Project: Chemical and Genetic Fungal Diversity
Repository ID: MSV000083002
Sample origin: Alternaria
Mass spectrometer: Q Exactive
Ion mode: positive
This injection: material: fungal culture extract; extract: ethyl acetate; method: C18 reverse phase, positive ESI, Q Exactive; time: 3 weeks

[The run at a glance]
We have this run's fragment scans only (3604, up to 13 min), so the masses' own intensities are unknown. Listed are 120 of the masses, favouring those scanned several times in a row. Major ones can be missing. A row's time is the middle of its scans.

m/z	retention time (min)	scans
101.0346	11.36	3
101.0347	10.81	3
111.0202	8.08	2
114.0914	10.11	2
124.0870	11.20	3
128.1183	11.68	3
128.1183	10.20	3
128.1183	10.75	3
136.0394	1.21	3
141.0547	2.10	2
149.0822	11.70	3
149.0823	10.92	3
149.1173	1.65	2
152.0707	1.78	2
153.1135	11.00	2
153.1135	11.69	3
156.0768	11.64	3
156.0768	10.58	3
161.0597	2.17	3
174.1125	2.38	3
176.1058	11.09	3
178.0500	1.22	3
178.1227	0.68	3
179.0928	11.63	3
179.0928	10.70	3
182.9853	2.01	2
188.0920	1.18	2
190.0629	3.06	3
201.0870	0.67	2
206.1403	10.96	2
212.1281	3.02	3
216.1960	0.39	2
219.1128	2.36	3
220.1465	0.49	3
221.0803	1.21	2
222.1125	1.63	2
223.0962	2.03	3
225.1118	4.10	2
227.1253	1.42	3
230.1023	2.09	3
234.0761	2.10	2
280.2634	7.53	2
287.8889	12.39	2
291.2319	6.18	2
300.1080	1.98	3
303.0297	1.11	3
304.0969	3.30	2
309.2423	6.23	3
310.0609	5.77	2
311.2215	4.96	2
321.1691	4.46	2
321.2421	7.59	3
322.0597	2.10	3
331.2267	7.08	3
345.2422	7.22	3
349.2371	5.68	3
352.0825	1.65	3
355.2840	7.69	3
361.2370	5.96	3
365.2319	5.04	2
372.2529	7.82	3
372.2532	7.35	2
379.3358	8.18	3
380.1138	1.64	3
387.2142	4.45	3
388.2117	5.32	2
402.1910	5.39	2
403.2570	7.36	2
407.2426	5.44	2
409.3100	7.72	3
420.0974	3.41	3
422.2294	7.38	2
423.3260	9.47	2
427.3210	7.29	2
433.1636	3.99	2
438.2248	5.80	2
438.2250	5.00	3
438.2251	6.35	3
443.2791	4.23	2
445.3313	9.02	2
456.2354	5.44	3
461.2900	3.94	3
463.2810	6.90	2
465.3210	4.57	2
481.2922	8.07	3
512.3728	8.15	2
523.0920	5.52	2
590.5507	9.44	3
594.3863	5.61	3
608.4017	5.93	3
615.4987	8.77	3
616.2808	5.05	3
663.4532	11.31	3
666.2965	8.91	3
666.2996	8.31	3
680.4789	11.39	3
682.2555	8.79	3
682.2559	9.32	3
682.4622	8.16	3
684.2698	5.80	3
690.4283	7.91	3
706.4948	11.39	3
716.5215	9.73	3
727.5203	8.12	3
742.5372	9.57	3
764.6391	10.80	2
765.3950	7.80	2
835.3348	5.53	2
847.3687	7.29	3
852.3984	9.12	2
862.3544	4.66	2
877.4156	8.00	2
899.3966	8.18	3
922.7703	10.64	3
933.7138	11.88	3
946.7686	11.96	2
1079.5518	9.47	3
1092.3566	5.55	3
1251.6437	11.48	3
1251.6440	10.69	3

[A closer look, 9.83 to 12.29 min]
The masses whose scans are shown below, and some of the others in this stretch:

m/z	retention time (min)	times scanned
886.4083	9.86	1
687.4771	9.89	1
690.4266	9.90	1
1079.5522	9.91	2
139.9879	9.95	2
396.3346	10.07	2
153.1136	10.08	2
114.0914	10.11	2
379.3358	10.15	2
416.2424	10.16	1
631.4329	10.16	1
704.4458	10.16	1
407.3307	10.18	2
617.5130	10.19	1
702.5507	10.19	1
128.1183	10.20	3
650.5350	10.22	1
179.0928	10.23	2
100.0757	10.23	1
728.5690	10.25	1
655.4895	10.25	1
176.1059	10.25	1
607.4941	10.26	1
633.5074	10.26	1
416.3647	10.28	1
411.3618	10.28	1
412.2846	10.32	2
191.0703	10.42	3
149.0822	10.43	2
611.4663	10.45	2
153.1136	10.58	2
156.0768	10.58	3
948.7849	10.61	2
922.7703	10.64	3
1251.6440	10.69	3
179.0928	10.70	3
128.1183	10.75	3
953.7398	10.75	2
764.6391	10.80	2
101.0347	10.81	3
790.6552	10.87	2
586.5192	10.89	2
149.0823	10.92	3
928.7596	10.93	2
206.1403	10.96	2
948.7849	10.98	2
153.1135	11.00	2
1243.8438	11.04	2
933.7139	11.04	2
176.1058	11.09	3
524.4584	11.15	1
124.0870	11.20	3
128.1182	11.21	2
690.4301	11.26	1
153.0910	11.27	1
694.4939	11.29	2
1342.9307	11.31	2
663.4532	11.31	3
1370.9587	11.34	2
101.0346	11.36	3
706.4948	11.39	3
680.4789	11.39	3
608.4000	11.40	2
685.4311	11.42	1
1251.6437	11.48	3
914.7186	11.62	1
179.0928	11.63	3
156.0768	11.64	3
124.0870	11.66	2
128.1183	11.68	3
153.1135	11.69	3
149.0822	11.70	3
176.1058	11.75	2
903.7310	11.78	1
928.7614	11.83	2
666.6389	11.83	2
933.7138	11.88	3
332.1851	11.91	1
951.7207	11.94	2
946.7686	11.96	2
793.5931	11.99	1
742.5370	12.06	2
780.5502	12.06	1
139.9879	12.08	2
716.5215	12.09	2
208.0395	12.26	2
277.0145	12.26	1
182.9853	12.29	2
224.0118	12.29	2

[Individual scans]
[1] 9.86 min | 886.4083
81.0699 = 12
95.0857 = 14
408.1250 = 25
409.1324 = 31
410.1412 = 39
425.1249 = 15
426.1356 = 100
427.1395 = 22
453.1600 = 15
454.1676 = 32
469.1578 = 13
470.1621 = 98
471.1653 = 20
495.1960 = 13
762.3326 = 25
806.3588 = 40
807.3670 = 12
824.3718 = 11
Fragments with one fitting formula: 95.0857 C7H11+, 81.0699 C6H9+. Formula: undetermined. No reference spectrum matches.

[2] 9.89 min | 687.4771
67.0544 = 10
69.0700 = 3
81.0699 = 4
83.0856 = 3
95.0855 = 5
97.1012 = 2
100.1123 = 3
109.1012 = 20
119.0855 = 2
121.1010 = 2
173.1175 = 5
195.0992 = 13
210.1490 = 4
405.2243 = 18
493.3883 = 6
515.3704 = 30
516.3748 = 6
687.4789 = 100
Ion formula probably C39H68NaO8+.
Peaks: 67.0544 = C5H7+; 69.0700 = C5H9+; 81.0699 = C6H9+; 83.0856 = C6H11+; 95.0855 = C7H11+; 97.1012 = C7H13+; 109.1012 = C8H13+; 119.0855 = C9H11+; 121.1010 = C9H13+; 173.1175 = C9H17O3+; 195.0992 = C9H16NaO3+; 405.2243 = C21H34NaO6+; 515.3704 = C30H52NaO5+; 687.4789 = C39H68NaO8+ (precursor)

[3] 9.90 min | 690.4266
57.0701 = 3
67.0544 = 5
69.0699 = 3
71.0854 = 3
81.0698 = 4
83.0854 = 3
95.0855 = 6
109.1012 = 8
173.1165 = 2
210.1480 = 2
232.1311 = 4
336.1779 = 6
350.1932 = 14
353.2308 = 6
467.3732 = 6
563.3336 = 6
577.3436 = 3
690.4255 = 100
Fragments with one fitting formula: 109.1012 C8H13+, 95.0855 C7H11+, 83.0854 C6H11+, 81.0698 C6H9+, 71.0854 C5H11+, 69.0699 C5H9+, 67.0544 C5H7+, 57.0701 C4H9+. Formula: undetermined. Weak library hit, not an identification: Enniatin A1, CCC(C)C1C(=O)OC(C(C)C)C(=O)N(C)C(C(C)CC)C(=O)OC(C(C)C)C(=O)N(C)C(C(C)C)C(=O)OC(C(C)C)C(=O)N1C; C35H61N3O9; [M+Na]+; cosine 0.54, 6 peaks.

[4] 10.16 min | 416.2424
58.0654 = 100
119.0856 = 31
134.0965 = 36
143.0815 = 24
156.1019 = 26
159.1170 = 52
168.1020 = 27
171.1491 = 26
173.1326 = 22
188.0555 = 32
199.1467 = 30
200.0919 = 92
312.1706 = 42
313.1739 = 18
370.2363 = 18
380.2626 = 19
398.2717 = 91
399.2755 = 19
Ion C24H34NO5+, likely [M+H]+ of C24H33NO5; structure open. This scan alone may not settle the call. Estimated probability 0.88.
Peaks: 58.0654 = C3H8N+; 119.0856 = C9H11+; 134.0965 = C9H12N+; 156.1019 = C8H14NO2+; 159.1170 = C12H15+; 168.1020 = C9H14NO2+; 173.1326 = C13H17+; 188.0555 = C7H10NO5+; 200.0919 = C9H14NO4+; 370.2363 = C23H32NO3+ loss of CH2O2

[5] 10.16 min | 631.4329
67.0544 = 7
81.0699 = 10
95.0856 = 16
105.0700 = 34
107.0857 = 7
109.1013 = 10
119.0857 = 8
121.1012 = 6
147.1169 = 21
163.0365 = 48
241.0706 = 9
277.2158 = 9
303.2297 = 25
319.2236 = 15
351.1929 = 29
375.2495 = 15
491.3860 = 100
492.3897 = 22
Ion C39H60NaO5+, likely [M+Na]+ of C39H60O5; structure open. Estimated probability 0.77.
Peaks: 67.0544 = C5H7+; 81.0699 = C6H9+; 95.0856 = C7H11+; 105.0700 = C8H9+; 107.0857 = C8H11+; 109.1013 = C8H13+; 119.0857 = C9H11+; 121.1012 = C9H13+; 147.1169 = C11H15+; 163.0365 = C7H8NaO3+; 277.2158 = C18H29O2+; 303.2297 = C18H32NaO2+; 319.2236 = C18H32NaO3+; 351.1929 = C21H28NaO3+; 375.2495 = C21H36NaO4+; 491.3860 = C32H52NaO2+

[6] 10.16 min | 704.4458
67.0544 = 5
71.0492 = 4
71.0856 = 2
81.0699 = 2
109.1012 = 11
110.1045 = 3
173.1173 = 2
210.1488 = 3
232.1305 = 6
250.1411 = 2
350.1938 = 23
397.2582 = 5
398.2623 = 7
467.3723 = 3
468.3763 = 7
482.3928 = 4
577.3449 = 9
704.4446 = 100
Tentatively Enniatin A2, CCC(C)C1C(=O)OC(C(C)C)C(=O)N(C)C(C(C)CC)C(=O)OC(C(C)C)C(=O)N(C)C(CC(C)C)C(=O)OC(C(C)C)C(=O)N1C or a related isomer (C36H63N3O9, [M+Na]+). Estimated probability 0.50.
Peaks: 67.0544 = C5H7+; 71.0492 = C4H7O+; 71.0856 = C5H11+; 81.0699 = C6H9+; 109.1012 = C8H13+; 173.1173 = C9H17O3+; 210.1488 = C12H20NO2+; 232.1305 = C12H19NNaO2+; 250.1411 = C12H21NNaO3+; 350.1938 = C17H29NNaO5+; 397.2582 = C22H37O6+; 398.2623 = C18H37N3NaO5+; 468.3763 = C24H51N3NaO4+; 482.3928 = C25H53N3NaO4+; 577.3449 = C29H50N2NaO8+; 704.4446 = C36H63N3NaO9+ (precursor)

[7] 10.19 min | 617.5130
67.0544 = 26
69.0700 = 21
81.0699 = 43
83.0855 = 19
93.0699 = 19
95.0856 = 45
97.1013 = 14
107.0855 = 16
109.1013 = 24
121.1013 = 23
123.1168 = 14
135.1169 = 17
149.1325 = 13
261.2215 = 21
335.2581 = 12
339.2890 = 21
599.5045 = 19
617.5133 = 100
Ion formula probably C39H69O5+.
Peaks: 67.0544 = C5H7+; 69.0700 = C5H9+; 81.0699 = C6H9+; 83.0855 = C6H11+; 93.0699 = C7H9+; 95.0856 = C7H11+; 97.1013 = C7H13+; 107.0855 = C8H11+; 109.1013 = C8H13+; 121.1013 = C9H13+; 123.1168 = C9H15+; 135.1169 = C10H15+; 149.1325 = C11H17+; 261.2215 = C18H29O+; 335.2581 = C21H35O3+; 339.2890 = C21H39O3+; 599.5045 = C39H67O4+ loss of H2O; 617.5133 = C39H69O5+ (precursor)

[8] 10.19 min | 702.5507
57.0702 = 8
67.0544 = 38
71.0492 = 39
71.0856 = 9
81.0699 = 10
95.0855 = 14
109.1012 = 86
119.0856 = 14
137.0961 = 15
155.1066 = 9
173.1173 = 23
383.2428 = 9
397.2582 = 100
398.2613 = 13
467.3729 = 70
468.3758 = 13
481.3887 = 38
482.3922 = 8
Ion C39H76NO9+, likely [M+NH4]+ of C39H72O9; structure open. Estimated probability 0.93.
Peaks: 57.0702 = C4H9+; 67.0544 = C5H7+; 71.0492 = C4H7O+; 71.0856 = C5H11+; 81.0699 = C6H9+; 95.0855 = C7H11+; 109.1012 = C8H13+; 119.0856 = C9H11+; 137.0961 = C9H13O+; 155.1066 = C9H15O2+; 173.1173 = C9H17O3+; 383.2428 = C21H35O6+; 467.3729 = C28H51O5+; 481.3887 = C29H53O5+

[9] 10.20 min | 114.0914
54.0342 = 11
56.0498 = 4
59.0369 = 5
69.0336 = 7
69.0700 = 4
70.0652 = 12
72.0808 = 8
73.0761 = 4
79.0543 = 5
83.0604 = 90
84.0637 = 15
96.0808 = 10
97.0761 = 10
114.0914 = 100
The ion is C6H12NO+.

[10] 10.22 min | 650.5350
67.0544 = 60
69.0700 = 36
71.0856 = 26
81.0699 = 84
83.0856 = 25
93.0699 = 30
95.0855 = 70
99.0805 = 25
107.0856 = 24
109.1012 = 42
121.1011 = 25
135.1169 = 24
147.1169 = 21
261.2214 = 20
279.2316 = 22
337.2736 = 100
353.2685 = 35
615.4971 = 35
Ion formula probably C39H72NO6+.
Peaks: 67.0544 = C5H7+; 69.0700 = C5H9+; 71.0856 = C5H11+; 81.0699 = C6H9+; 83.0856 = C6H11+; 93.0699 = C7H9+; 95.0855 = C7H11+; 99.0805 = C6H11O+; 107.0856 = C8H11+; 109.1012 = C8H13+; 121.1011 = C9H13+; 135.1169 = C10H15+; 147.1169 = C11H15+; 261.2214 = C18H29O+; 279.2316 = C18H31O2+; 337.2736 = C21H37O3+; 353.2685 = C21H37O4+; 615.4971 = C39H67O5+ loss of H2O + NH3

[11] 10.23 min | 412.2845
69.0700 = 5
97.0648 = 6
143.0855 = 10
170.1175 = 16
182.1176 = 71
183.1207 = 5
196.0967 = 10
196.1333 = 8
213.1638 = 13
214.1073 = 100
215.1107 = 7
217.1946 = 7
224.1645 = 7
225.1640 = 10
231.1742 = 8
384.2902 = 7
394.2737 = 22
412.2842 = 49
The ion is C26H38NO3+. Estimated probability 0.99. Class: Prenol lipids.
Peaks: 69.0700 = C5H9+; 97.0648 = C6H9O+; 143.0855 = C11H11+; 170.1175 = C9H16NO2+; 182.1176 = C10H16NO2+; 196.0967 = C10H14NO3+; 196.1333 = C11H18NO2+; 213.1638 = C16H21+; 217.1946 = C16H25+; 224.1645 = C13H22NO2+; 225.1640 = C17H21+; 231.1742 = C16H23O+; 384.2902 = C25H38NO2+ loss of CO; 394.2737 = C26H36NO2+ loss of H2O; 412.2842 = C26H38NO3+ (precursor)

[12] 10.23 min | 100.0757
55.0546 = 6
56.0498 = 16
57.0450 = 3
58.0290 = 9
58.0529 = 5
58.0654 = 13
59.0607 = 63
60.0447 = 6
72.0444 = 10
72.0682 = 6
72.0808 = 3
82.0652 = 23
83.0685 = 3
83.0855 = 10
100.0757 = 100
The ion is C5H10NO+. Estimated probability 0.99.
Peaks: 55.0546 = C4H7+ loss of CH3NO; 56.0498 = C3H6N+ loss of C2H4O; 58.0290 = C2H4NO+ loss of C3H6; 58.0654 = C3H8N+ loss of C2H2O; 60.0447 = C2H6NO+ loss of C3H4; 72.0444 = C3H6NO+ loss of C2H4; 72.0808 = C4H10N+ loss of CO; 82.0652 = C5H8N+ loss of H2O; 100.0757 = C5H10NO+ (precursor)

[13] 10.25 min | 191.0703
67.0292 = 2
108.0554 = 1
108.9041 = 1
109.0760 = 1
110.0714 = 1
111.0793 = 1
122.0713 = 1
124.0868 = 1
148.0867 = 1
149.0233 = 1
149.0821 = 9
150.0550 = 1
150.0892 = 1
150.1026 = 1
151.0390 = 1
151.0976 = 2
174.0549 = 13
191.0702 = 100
Ion formula probably C11H11O3+. This ion alone may not settle the call.

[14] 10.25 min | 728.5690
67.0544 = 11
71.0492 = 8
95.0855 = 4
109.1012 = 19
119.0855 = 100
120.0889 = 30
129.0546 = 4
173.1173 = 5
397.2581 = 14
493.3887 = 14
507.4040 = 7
Ion C41H78NO9+, likely [M+NH4]+ of C41H74O9; structure open. This scan alone may not settle the call. Estimated probability 0.79.
Peaks: 67.0544 = C5H7+; 71.0492 = C4H7O+; 95.0855 = C7H11+; 109.1012 = C8H13+; 119.0855 = C9H11+; 129.0546 = C6H9O3+; 173.1173 = C9H17O3+; 397.2581 = C22H37O6+; 493.3887 = C30H53O5+; 507.4040 = C31H55O5+

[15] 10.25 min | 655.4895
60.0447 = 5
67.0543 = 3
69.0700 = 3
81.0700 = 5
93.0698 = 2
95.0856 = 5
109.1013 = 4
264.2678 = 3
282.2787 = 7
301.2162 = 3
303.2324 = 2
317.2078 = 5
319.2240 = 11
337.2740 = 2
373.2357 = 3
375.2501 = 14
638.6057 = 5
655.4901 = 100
Ion formula probably C39H68NaO6+.
Peaks: 67.0543 = C5H7+; 69.0700 = C5H9+; 81.0700 = C6H9+; 93.0698 = C7H9+; 95.0856 = C7H11+; 109.1013 = C8H13+; 301.2162 = C20H29O2+; 303.2324 = C20H31O2+; 317.2078 = C18H30NaO3+; 319.2240 = C18H32NaO3+; 337.2740 = C21H37O3+; 373.2357 = C21H34NaO4+; 375.2501 = C21H36NaO4+; 655.4901 = C39H68NaO6+ (precursor)

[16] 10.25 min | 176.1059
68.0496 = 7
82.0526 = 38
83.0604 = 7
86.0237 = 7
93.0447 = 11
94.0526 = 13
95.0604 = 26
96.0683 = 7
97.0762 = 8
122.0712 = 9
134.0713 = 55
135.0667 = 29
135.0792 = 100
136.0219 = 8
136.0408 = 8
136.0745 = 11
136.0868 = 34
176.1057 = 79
Fragments with one fitting formula: 136.0868 C7H10N3+, 135.0667 C6H7N4+, 134.0713 C7H8N3+, 122.0712 C6H8N3+, 68.0496 C4H6N+. Formula: undetermined. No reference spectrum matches.

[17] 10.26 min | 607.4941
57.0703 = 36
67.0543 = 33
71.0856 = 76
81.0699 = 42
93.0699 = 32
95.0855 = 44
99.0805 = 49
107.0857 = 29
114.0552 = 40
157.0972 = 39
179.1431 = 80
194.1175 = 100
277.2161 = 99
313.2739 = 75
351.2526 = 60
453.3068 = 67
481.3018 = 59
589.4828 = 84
The ion is C37H67O6+. Estimated probability 0.99. Class: Glycerolipids.
Peaks: 57.0703 = C4H9+; 67.0543 = C5H7+; 71.0856 = C5H11+; 81.0699 = C6H9+; 93.0699 = C7H9+; 95.0855 = C7H11+; 99.0805 = C6H11O+; 107.0857 = C8H11+; 179.1431 = C12H19O+; 277.2161 = C18H29O2+; 313.2739 = C19H37O3+; 351.2526 = C21H35O4+; 589.4828 = C37H65O5+ loss of H2O

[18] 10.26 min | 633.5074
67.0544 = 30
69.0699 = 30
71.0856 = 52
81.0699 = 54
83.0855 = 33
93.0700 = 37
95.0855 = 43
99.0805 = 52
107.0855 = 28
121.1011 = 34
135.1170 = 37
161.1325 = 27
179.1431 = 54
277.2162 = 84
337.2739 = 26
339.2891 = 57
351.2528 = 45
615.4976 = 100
Ion formula probably C39H69O6+.
Peaks: 67.0544 = C5H7+; 69.0699 = C5H9+; 71.0856 = C5H11+; 81.0699 = C6H9+; 83.0855 = C6H11+; 93.0700 = C7H9+; 95.0855 = C7H11+; 99.0805 = C6H11O+; 107.0855 = C8H11+; 121.1011 = C9H13+; 135.1170 = C10H15+; 161.1325 = C12H17+; 179.1431 = C12H19O+; 277.2162 = C18H29O2+; 337.2739 = C21H37O3+; 339.2891 = C21H39O3+; 351.2528 = C21H35O4+; 615.4976 = C39H67O5+ loss of H2O

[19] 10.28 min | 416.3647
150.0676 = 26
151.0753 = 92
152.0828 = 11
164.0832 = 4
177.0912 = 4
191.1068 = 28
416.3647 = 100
Formula candidates: C24H51NO2P+, score 0.14. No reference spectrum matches.

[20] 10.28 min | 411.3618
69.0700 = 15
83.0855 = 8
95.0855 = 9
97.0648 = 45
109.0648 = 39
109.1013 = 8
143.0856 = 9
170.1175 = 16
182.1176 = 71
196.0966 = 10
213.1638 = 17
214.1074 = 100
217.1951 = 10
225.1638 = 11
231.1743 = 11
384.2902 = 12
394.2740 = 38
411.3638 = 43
Ion formula probably C29H47O+. This ion alone may not settle the call. Much of the strong signal is not assigned to this ion.

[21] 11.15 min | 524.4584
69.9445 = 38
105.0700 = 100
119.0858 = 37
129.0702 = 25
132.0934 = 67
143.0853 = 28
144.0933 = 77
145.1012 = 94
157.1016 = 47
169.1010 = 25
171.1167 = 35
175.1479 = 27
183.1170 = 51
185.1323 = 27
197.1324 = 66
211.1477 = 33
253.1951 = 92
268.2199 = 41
Fragments with one fitting formula: 171.1167 C13H15+, 169.1010 C13H13+, 157.1016 C12H13+, 145.1012 C11H13+, 143.0853 C11H11+, 129.0702 C10H9+, 119.0858 C9H11+, 105.0700 C8H9+. Formula: undetermined. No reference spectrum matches.

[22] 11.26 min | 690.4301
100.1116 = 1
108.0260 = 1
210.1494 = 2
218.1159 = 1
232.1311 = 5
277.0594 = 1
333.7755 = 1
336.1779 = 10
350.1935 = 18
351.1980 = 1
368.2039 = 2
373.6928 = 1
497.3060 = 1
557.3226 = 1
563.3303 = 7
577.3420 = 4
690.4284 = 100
Ion C35H61N3NaO9+, likely [M+Na]+ of C35H61N3O9; structure open. Estimated probability 0.89. Class: Peptidomimetics.
Peaks: 100.1116 = C6H14N+; 210.1494 = C12H20NO2+; 218.1159 = C11H17NNaO2+; 232.1311 = C12H19NNaO2+; 563.3303 = C28H48N2NaO8+; 690.4284 = C35H61N3NaO9+ (precursor)

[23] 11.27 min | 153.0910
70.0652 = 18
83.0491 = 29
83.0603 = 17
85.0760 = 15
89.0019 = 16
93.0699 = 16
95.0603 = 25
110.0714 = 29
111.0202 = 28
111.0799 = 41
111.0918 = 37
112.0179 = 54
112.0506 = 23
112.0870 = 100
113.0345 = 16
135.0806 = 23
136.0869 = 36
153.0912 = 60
Neutral losses: H2O to 135.0806, C2H2O to 111.0799, C2H4O2 to 93.0699. Fragments with one fitting formula: 136.0869 C7H10N3+, 135.0806 C9H11O+, 112.0870 C5H10N3+, 112.0506 C4H6N3O+, 111.0918 C6H11N2+, 110.0714 C5H8N3+, 95.0603 C5H7N2+, 93.0699 C7H9+, 85.0760 C4H9N2+, 83.0603 C4H7N2+, 83.0491 C5H7O+. Formula: undetermined. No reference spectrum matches.

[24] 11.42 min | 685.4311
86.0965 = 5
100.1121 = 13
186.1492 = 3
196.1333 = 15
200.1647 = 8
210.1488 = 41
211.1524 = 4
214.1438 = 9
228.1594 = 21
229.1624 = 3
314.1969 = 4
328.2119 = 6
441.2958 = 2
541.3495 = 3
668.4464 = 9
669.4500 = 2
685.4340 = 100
Fragments with one fitting formula: 100.1121 C6H14N+, 86.0965 C5H12N+. Formula: undetermined. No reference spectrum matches.

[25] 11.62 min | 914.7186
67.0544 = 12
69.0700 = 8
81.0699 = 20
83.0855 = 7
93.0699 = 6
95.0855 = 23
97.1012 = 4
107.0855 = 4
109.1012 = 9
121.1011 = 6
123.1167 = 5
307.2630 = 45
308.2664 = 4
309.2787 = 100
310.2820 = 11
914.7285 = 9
Fragments with one fitting formula: 121.1011 C9H13+, 109.1012 C8H13+, 95.0855 C7H11+, 93.0699 C7H9+, 83.0855 C6H11+, 81.0699 C6H9+, 69.0700 C5H9+, 67.0544 C5H7+. Formula: undetermined. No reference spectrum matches.

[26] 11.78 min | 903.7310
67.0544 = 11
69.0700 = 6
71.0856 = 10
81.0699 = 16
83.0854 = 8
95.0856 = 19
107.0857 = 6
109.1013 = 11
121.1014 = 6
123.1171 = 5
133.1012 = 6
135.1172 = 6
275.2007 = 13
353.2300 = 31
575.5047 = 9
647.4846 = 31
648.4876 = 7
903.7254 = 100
Fragments with one fitting formula: 135.1172 C10H15+, 133.1012 C10H13+, 123.1171 C9H15+, 121.1014 C9H13+, 109.1013 C8H13+, 107.0857 C8H11+, 95.0856 C7H11+, 83.0854 C6H11+, 81.0699 C6H9+, 71.0856 C5H11+, 69.0700 C5H9+, 67.0544 C5H7+. Formula: undetermined. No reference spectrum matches.

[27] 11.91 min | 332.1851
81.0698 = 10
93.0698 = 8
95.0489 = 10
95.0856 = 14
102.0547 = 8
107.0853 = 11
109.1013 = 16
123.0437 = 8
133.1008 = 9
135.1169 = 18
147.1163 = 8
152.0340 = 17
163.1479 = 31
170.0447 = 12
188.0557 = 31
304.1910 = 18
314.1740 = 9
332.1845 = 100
The ion is C19H26NO4+. Estimated probability 1.00.
Peaks: 81.0698 = C6H9+; 93.0698 = C7H9+; 95.0489 = C6H7O+; 95.0856 = C7H11+; 102.0547 = C4H8NO2+; 107.0853 = C8H11+; 109.1013 = C8H13+; 123.0437 = C7H7O2+; 133.1008 = C10H13+; 135.1169 = C10H15+; 147.1163 = C11H15+; 152.0340 = C7H6NO3+; 163.1479 = C12H19+; 170.0447 = C7H8NO4+; 304.1910 = C18H26NO3+ loss of CO; 314.1740 = C19H24NO3+ loss of H2O; 332.1845 = C19H26NO4+ (precursor)

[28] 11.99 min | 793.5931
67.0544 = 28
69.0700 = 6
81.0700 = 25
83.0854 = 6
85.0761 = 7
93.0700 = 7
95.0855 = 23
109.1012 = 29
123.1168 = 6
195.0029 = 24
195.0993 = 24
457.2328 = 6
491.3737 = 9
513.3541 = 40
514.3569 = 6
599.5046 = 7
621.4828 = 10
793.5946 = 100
Ion formula probably C48H82NaO7+.
Peaks: 67.0544 = C5H7+; 69.0700 = C5H9+; 81.0700 = C6H9+; 83.0854 = C6H11+; 93.0700 = C7H9+; 95.0855 = C7H11+; 109.1012 = C8H13+; 123.1168 = C9H15+; 195.0993 = C9H16NaO3+; 491.3737 = C30H51O5+; 513.3541 = C30H50NaO5+; 599.5046 = C39H67O4+; 793.5946 = C48H82NaO7+ (precursor)

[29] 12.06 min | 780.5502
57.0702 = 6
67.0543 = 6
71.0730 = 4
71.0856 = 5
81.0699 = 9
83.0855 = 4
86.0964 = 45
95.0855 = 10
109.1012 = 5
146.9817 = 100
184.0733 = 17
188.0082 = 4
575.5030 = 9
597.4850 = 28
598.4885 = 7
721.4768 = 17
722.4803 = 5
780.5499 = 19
Ion C42H80NNaO8P+, likely [M+Na]+ of C42H80NO8P; structure open. Estimated probability 0.89. Class: Glycerophospholipids.
Peaks: 57.0702 = C4H9+; 67.0543 = C5H7+; 71.0856 = C5H11+; 81.0699 = C6H9+; 83.0855 = C6H11+; 86.0964 = C5H12N+; 95.0855 = C7H11+; 109.1012 = C8H13+; 146.9817 = C2H5NaO4P+; 188.0082 = C4H8NNaO4P+; 721.4768 = C39H71NaO8P+ loss of C3H9N; 780.5499 = C42H80NNaO8P+ (precursor)

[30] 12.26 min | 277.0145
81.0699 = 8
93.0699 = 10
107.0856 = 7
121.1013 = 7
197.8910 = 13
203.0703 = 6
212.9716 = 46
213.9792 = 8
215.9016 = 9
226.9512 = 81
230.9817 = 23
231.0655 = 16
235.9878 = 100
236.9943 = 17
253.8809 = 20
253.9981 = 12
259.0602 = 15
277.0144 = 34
Reads as inorganic or metal-containing ion. Estimated probability 0.80.

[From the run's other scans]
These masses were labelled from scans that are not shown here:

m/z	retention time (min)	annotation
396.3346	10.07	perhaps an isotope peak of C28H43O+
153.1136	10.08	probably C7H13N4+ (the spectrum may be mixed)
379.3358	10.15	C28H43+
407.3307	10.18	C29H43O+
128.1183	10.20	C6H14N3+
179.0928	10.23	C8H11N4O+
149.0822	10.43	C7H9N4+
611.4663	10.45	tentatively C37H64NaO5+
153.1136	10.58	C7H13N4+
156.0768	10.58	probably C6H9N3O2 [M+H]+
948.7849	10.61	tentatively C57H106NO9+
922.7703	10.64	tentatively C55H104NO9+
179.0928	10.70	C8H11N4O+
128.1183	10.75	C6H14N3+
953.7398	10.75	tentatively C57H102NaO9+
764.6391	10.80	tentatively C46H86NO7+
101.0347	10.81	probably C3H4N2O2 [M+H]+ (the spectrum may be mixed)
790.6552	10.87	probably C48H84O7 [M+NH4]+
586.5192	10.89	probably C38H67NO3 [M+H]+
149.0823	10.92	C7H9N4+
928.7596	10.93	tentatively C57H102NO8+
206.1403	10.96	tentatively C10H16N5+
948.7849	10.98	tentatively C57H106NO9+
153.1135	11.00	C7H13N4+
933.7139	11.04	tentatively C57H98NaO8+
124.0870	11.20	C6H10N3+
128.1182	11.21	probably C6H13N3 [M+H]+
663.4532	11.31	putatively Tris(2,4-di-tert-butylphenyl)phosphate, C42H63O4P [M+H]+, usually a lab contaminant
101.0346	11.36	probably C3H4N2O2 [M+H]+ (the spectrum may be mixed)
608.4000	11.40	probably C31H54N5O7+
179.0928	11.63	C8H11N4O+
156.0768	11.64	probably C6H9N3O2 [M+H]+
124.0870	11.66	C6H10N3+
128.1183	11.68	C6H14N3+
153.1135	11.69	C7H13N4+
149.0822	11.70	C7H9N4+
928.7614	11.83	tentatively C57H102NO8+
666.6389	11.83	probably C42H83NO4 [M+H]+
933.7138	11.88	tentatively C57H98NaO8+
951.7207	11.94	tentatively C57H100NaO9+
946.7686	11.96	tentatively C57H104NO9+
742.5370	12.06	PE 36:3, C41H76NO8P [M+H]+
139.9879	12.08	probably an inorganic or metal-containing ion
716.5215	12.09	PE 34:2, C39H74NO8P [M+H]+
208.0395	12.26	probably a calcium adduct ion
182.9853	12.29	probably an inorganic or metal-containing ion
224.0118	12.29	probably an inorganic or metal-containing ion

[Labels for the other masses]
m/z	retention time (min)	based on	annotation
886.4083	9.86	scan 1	unlabelled
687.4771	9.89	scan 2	tentatively C39H68NaO8+
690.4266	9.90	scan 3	unlabelled
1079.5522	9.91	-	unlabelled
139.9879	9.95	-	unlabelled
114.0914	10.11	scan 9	probably C6H12NO+
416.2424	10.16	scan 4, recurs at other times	probably C24H33NO5 [M+H]+ (perhaps background, or a peak's tail)
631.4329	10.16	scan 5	probably C39H60O5 [M+Na]+
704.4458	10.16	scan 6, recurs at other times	tentatively Enniatin A2 or an isomer, C36H63N3O9 [M+Na]+ (perhaps background, or a peak's tail)
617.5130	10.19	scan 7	tentatively C39H69O5+
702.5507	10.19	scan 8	probably C39H72O9 [M+NH4]+
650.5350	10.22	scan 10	tentatively C39H72NO6+
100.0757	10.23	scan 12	C5H10NO+
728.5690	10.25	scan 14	probably C41H74O9 [M+NH4]+
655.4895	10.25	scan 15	tentatively C39H68NaO6+
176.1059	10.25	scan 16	unlabelled
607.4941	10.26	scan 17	C37H67O6+
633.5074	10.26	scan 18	tentatively C39H69O6+
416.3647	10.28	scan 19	unlabelled
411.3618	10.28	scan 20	tentatively C29H47O+ (the spectrum may be mixed)
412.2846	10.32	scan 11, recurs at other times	C26H38NO3+ (perhaps background, or a peak's tail)
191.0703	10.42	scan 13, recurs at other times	tentatively C11H11O3+ (perhaps background, or a peak's tail)
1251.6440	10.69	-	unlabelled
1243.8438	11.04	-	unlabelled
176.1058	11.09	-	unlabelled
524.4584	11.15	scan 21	unlabelled
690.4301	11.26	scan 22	probably C35H61N3O9 [M+Na]+
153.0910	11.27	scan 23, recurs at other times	unlabelled (perhaps background, or a peak's tail)
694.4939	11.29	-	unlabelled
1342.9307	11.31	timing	probably [2M+NH4]+ of the molecule that gives 663.4532 (putatively Tris(2,4-di-tert-butylphenyl)phosphate), usually a lab contaminant
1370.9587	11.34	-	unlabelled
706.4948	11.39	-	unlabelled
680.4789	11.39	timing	probably [M+NH4]+ of the molecule that gives 663.4532 (putatively Tris(2,4-di-tert-butylphenyl)phosphate), usually a lab contaminant
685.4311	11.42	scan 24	unlabelled
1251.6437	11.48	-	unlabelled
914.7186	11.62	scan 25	unlabelled
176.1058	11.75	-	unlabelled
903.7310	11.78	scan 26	unlabelled
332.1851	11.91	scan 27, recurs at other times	C19H26NO4+ (perhaps background, or a peak's tail)
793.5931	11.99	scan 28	tentatively C48H82NaO7+
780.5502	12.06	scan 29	probably C42H80NO8P [M+Na]+
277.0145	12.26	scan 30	probably an inorganic or metal-containing ion

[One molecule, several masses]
- At 11.31 min, 3 masses probably come from one molecule, putatively Tris(2,4-di-tert-butylphenyl)phosphate (C42H63O4P), usually a lab contaminant: 663.4532 [M+H]+, 680.4789 [M+NH4]+ and 1342.9307 [2M+NH4]+.